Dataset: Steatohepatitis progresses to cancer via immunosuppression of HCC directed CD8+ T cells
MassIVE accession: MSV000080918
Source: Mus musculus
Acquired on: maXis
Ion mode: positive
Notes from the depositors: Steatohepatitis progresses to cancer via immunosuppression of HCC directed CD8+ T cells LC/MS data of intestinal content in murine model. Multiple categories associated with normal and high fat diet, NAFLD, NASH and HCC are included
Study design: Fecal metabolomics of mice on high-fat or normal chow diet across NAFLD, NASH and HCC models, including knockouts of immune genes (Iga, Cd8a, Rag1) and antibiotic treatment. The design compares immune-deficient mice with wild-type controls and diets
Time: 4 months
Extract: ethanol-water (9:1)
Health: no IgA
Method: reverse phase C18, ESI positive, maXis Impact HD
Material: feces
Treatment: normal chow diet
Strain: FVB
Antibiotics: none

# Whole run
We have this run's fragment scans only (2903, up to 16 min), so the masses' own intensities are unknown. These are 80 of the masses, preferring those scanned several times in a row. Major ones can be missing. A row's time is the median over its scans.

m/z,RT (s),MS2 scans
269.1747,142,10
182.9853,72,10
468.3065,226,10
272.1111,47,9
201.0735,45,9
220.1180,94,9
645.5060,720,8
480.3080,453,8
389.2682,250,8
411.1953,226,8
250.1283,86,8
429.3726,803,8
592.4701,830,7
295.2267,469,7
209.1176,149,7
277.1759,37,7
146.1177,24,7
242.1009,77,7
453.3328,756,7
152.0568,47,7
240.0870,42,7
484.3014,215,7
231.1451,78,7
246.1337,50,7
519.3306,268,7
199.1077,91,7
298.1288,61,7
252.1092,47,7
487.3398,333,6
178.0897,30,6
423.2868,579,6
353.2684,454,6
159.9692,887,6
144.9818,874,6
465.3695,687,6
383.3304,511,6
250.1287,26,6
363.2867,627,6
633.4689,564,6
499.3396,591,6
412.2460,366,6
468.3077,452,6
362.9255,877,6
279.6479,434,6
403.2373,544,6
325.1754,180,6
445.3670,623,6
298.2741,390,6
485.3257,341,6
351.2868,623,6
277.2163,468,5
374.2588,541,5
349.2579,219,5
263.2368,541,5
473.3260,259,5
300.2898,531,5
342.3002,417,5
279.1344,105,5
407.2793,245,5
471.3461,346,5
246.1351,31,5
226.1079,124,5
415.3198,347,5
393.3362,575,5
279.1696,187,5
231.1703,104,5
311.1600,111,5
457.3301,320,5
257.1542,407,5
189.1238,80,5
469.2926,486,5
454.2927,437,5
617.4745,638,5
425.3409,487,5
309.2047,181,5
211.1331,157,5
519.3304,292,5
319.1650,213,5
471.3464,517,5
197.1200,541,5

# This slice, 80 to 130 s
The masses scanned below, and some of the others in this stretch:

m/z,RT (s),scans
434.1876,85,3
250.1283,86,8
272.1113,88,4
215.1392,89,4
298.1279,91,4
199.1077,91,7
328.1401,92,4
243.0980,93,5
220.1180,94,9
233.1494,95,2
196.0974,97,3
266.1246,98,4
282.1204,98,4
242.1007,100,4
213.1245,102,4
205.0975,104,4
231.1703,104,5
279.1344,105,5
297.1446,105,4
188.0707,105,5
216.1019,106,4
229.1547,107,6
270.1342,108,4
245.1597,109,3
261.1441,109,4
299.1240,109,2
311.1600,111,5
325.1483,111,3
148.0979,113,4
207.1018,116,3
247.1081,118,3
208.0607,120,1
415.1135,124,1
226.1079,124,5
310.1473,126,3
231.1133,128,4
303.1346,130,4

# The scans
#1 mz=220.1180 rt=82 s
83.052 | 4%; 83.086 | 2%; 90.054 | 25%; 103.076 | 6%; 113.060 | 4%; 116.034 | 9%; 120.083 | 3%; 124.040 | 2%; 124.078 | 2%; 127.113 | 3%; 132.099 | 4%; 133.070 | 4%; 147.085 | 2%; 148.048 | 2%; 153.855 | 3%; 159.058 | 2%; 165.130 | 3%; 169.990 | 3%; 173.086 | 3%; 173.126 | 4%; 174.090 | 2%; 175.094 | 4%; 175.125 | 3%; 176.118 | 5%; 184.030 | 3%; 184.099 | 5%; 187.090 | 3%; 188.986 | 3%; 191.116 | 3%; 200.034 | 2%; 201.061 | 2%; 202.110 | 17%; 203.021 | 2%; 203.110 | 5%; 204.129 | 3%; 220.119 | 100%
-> [M+H]+ of C9H17NO5; best candidate, uncertain: pantothenic acid, CC(C)(CO)C(O)C(=O)NCCC(=O)O.

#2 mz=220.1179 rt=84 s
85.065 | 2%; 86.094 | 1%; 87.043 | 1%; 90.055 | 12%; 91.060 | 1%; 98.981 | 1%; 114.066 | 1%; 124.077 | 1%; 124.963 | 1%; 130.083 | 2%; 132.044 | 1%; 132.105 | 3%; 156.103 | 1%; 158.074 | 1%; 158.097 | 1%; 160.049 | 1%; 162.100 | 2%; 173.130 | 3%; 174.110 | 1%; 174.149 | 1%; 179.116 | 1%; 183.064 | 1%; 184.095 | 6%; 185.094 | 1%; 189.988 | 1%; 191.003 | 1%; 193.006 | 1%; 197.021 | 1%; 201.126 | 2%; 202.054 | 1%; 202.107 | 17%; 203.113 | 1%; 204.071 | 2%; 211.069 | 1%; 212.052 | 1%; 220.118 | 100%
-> [M+H]+ of C9H17NO5; best candidate, uncertain: pantothenic acid, CC(C)(CO)C(O)C(=O)NCCC(=O)O.
Possible structures for C9H17NO5 [M+H]+ (probability): pantothenic acid, CC(C)(CO)C(O)C(=O)NCCC(=O)O, p=57%; not listed, p=43%
Annotated peaks: 220.118 = C9H18NO5+ (precursor); 202.107 = C9H16NO4+ (loss of H2O); 132.044 = C8H6NO+; 124.077 = C7H10NO+; 90.055 = C3H8NO2+; 87.043 = C4H7O2+; 85.065 = C5H9O+

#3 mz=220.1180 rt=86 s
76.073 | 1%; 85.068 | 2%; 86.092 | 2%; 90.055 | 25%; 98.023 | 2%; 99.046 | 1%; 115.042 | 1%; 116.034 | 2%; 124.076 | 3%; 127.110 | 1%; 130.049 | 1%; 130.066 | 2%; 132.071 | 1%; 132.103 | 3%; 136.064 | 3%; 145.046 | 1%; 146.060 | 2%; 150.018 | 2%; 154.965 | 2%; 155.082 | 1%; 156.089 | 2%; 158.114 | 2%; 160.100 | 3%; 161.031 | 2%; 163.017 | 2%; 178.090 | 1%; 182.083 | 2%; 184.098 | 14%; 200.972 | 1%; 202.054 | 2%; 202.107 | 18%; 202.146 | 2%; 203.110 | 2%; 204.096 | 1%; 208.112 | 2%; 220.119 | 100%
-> [M+H]+ of C9H17NO5; best candidate, uncertain: pantothenic acid, CC(C)(CO)C(O)C(=O)NCCC(=O)O. This scan alone may not settle the call.
Possible structures for C9H17NO5 [M+H]+ (probability): pantothenic acid, CC(C)(CO)C(O)C(=O)NCCC(=O)O, p=53%; not listed, p=47%
Annotated peaks: 220.119 = C9H18NO5+ (precursor); 202.107 = C9H16NO4+ (loss of H2O); 130.066 = C9H8N+; 130.049 = C5H8NO3+ (loss of C4H10O2); 124.076 = C7H10NO+; 116.034 = C4H6NO3+; 98.023 = C4H4NO2+; 90.055 = C3H8NO2+

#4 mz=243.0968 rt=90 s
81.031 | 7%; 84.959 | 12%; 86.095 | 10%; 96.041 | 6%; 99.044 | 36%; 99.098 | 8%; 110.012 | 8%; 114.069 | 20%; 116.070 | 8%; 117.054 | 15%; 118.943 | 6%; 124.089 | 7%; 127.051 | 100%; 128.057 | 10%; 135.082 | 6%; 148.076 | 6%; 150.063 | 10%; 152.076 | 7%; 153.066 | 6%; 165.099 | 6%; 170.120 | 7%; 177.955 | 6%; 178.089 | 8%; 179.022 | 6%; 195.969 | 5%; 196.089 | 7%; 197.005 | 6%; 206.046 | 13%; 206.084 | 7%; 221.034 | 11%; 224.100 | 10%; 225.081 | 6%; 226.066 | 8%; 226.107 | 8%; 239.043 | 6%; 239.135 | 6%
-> Best ion formula, uncertain: C10H15N2O5+.
Possible structures for C10H14N2O5 [M+H]+ (probability): Thymidine, Cc1cn(C2CC(O)C(CO)O2)c(=O)[nH]c1=O, p=10%; not listed, p=90%
Annotated peaks: 153.066 = C7H9N2O2+ (loss of C3H6O3); 148.076 = C9H10NO+ (loss of CH5NO4); 127.051 = C5H7N2O2+; 117.054 = C5H9O3+; 116.070 = C5H10NO2+; 99.044 = C5H7O2+

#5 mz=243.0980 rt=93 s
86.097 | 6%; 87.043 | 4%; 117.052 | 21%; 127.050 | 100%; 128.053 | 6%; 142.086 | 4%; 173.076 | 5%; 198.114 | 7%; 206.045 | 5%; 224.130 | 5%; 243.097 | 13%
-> Likely formula C10H14N2O5 ([M+H]+, ion C10H15N2O5+).
Possible structures for C10H14N2O5 [M+H]+ (probability): Thymidine, Cc1cn(C2CC(O)C(CO)O2)c(=O)[nH]c1=O, p=25%; not listed, p=75%
Annotated peaks: 243.097 = C10H15N2O5+ (precursor); 142.086 = C7H12NO2+; 127.050 = C5H7N2O2+

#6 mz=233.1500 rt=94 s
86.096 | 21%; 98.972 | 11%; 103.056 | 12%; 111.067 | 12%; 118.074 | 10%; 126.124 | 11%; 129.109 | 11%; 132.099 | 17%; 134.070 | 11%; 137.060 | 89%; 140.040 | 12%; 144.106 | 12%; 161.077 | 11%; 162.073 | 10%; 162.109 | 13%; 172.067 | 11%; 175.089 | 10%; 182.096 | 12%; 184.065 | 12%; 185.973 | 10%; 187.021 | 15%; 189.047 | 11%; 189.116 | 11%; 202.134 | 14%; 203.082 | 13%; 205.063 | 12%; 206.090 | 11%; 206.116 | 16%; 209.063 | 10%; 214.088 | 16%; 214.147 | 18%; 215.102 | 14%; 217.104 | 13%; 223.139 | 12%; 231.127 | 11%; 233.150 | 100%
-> Ion formula C10H21N2O4+; adduct and structure open. This scan alone may not settle the call.

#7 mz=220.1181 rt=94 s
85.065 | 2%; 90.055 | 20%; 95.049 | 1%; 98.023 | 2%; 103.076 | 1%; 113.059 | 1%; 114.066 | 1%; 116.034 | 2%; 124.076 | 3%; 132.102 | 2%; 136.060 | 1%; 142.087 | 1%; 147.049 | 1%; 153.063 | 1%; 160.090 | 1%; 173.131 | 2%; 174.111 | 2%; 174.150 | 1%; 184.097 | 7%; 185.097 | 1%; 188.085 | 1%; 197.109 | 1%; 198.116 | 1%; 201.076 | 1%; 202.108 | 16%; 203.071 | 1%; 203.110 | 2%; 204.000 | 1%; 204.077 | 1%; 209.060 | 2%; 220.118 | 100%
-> Likely pantothenic acid, CC(C)(CO)C(O)C(=O)NCCC(=O)O (C9H17NO5, [M+H]+).
Possible structures for C9H17NO5 [M+H]+ (probability): pantothenic acid, CC(C)(CO)C(O)C(=O)NCCC(=O)O, p=90%; not listed, p=10%
Annotated peaks: 220.118 = C9H18NO5+ (precursor); 202.108 = C9H16NO4+ (loss of H2O); 184.097 = C9H14NO3+ (loss of 2 H2O); 174.111 = C8H16NO3+ (loss of CH2O2); 142.087 = C7H12NO2+ (loss of C2H6O3); 136.060 = C4H10NO4+ (loss of C5H8O); 132.102 = C6H14NO2+ (loss of C3H4O3); 124.076 = C7H10NO+; 116.034 = C4H6NO3+ from *C(=O)NCCC(=O)O; 113.059 = C6H9O2+; 98.023 = C4H4NO2+; 95.049 = C6H7O+; 90.055 = C3H8NO2+; 85.065 = C5H9O+

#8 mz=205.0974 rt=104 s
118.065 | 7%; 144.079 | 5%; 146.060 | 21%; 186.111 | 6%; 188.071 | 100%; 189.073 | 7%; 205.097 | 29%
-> Tryptophan, C11H12N2O2, [M+H]+, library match (level 2). SMILES NC(Cc1c[nH]c2ccccc12)C(=O)O The isomer O=C(O)CNCc1c[nH]c2ccccc12 fits about as well.
Annotated peaks: 205.097 = C11H13N2O2+ (precursor); 188.071 = C11H10NO2+ (loss of NH3); 146.060 = C9H8NO+ (loss of C2H5NO); 118.065 = C8H8N+ (loss of C3H5NO2)

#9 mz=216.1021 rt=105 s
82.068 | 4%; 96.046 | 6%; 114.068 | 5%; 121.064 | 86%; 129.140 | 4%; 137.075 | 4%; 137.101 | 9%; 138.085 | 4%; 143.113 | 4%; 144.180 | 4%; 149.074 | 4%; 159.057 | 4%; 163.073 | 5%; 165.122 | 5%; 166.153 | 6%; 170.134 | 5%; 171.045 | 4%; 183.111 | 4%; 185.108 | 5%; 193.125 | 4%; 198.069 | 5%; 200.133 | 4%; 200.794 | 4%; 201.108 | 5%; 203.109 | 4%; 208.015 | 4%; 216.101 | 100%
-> Ion formula C13H14NO2+; adduct and structure open.
Annotated peaks: 216.101 = C13H14NO2+ (precursor); 121.064 = C8H9O+ (loss of C5H5NO)

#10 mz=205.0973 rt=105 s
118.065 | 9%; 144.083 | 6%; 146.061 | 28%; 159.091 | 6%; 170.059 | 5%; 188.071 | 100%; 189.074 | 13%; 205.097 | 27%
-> Putatively Tryptophan (C11H12N2O2, [M+H]+): NC(Cc1c[nH]c2ccccc12)C(=O)O Could also be O=C(O)CNCc1c[nH]c2ccccc12.
Annotated peaks: 205.097 = C11H13N2O2+ (precursor); 188.071 = C11H10NO2+ (loss of NH3); 170.059 = C11H8NO+ (loss of H2O + NH3); 159.091 = C10H11N2+ (loss of CH2O2); 118.065 = C8H8N+ (loss of C3H5NO2)

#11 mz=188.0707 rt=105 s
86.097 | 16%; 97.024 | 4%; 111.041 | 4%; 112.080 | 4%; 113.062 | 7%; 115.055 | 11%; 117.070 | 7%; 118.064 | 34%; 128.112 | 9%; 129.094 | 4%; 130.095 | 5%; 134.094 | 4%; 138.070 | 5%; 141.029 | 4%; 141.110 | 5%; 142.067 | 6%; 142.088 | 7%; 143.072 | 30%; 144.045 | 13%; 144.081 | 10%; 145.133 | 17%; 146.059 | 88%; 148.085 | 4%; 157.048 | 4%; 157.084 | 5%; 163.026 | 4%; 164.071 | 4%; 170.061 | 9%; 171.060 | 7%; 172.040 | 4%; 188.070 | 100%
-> Appears at about the same time as scan 8, and the two masses fit one molecule, C11H12N2O2, as [M+H]+ there and [M+H-NH3]+ here. So this ion is probably C11H10NO2+.
Annotated peaks: 188.070 = C11H10NO2+ (precursor); 172.040 = C10H6NO2+ (loss of CH4); 146.059 = C9H8NO+ (loss of C2H2O); 144.081 = C10H10N+ (loss of CO2); 144.045 = C9H6NO+ (loss of C2H4O); 143.072 = C10H9N+•; 117.070 = C9H9+ (loss of C2HNO2); 115.055 = C9H7+ (loss of C2H3NO2)

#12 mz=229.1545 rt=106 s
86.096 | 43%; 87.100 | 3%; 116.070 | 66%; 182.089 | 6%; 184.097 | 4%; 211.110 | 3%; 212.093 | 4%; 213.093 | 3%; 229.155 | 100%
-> Likely formula C11H20N2O3 ([M+H]+, ion C11H21N2O3+).
Possible structures for C11H20N2O3 [M+H]+ (probability): H-Ile-Pro-OH, CCC(C)C(N)C(=O)N1CCCC1C(=O)O, p=14%; Leucylproline, CC(C)CC(N)C(=O)N1CCCC1C(=O)O, p=12%; not listed, p=74%
Annotated peaks: 229.155 = C11H21N2O3+ (precursor); 184.097 = C9H14NO3+ (loss of C2H7N); 116.070 = C5H10NO2+; 86.096 = C5H12N+

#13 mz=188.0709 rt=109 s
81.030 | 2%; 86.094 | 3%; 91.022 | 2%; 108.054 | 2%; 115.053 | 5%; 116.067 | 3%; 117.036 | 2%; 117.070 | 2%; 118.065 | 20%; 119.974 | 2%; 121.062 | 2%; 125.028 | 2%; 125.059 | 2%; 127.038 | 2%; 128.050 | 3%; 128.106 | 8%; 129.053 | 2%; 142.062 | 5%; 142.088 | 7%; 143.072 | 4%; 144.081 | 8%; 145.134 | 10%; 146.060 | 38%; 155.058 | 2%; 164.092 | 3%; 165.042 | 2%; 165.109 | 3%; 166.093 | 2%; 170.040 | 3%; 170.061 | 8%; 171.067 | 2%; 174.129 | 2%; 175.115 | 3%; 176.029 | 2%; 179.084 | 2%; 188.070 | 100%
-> Appears at about the same time as scan 8, and together they fit one molecule, C11H12N2O2, as [M+H]+ there and [M+H-NH3]+ here. The ion is then C11H10NO2+.
Annotated peaks: 188.070 = C11H10NO2+ (precursor); 170.061 = C11H8NO+ (loss of H2O); 146.060 = C9H8NO+ (loss of C2H2O); 144.081 = C10H10N+ (loss of CO2); 128.050 = C9H6N+ (loss of C2H4O2); 118.065 = C8H8N+ (loss of C3H2O2); 117.070 = C9H9+ (loss of C2HNO2)

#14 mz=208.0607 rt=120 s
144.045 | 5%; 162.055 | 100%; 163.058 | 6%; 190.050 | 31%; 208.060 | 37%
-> Ion formula C10H10NO4+; adduct and structure open.
Annotated peaks: 208.060 = C10H10NO4+ (precursor); 190.050 = C10H8NO3+ (loss of H2O); 162.055 = C9H8NO2+ (loss of CH2O2); 144.045 = C9H6NO+ (loss of CH2O2 + H2O)

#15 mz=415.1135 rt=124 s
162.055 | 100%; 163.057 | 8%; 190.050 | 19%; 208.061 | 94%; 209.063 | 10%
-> Ion formula C20H19N2O8+; adduct and structure open.
Annotated peaks: 208.061 = C10H10NO4+; 190.050 = C10H8NO3+; 162.055 = C9H8NO2+

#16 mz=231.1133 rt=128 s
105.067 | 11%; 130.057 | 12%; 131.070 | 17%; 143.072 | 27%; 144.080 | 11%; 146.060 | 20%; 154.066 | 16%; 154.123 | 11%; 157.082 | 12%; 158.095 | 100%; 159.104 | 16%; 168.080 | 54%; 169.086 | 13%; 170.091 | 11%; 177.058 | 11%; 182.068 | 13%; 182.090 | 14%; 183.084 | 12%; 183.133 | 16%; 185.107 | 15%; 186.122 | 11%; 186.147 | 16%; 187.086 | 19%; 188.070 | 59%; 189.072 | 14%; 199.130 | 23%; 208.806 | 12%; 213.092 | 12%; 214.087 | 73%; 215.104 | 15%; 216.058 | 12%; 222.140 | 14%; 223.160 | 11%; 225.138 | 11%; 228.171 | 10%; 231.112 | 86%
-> Ion formula C13H15N2O2+; adduct and structure open.
Possible structures for C13H14N2O2 [M+H]+ (probability): Tetrahydroharman-3-carboxylic acid, CC1NC(C(=O)O)Cc2c1[nH]c1ccccc21, p=20%; not listed, p=80%
Annotated peaks: 231.112 = C13H15N2O2+ (precursor); 214.087 = C13H12NO2+ (loss of NH3); 188.070 = C11H10NO2+ (loss of C2H5N); 187.086 = C11H11N2O+ (loss of C2H4O); 185.107 = C12H13N2+ (loss of CH2O2); 177.058 = C13H7N+•; 168.080 = C12H10N+ (loss of CH5NO2); 159.104 = C11H13N+•; 158.095 = C11H12N+ (loss of C2H3NO2); 146.060 = C9H8NO+ (loss of C4H7NO); 144.080 = C10H10N+ (loss of C3H5NO2)

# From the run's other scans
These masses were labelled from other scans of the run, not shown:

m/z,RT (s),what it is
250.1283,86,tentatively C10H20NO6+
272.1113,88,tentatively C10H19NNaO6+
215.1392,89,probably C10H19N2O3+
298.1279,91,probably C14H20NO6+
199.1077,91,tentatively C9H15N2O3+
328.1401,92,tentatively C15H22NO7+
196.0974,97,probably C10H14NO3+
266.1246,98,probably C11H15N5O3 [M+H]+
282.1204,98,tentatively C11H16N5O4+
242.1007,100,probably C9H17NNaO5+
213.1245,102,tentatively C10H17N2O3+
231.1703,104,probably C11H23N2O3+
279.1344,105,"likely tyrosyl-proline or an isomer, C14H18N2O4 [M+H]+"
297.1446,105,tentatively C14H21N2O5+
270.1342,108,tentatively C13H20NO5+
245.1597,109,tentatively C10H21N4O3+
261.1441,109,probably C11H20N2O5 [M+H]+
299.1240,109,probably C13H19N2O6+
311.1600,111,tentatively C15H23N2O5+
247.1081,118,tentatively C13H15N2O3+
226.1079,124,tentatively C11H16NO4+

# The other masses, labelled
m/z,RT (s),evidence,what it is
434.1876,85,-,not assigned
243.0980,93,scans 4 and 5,probably C10H14N2O5 [M+H]+
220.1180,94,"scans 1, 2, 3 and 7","likely pantothenic acid, C9H17NO5 [M+H]+"
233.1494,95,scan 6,probably C10H21N2O4+
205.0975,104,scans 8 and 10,"putatively Tryptophan or an isomer, C11H12N2O2 [M+H]+"
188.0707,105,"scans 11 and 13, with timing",probably [M+H-NH3]+ of the molecule that gives 205.0975 (putatively Tryptophan or an isomer)
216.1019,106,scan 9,C13H14NO2+
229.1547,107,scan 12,probably C11H20N2O3 [M+H]+
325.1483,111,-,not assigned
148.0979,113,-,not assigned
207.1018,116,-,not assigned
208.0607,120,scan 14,C10H10NO4+
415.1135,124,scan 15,C20H19N2O8+
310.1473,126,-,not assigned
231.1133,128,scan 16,C13H15N2O2+
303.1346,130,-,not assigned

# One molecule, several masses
- At 104 s, 2 masses probably come from one molecule, putatively Tryptophan or an isomer (C11H12N2O2): 205.0975 [M+H]+ and 188.0707 [M+H-NH3]+.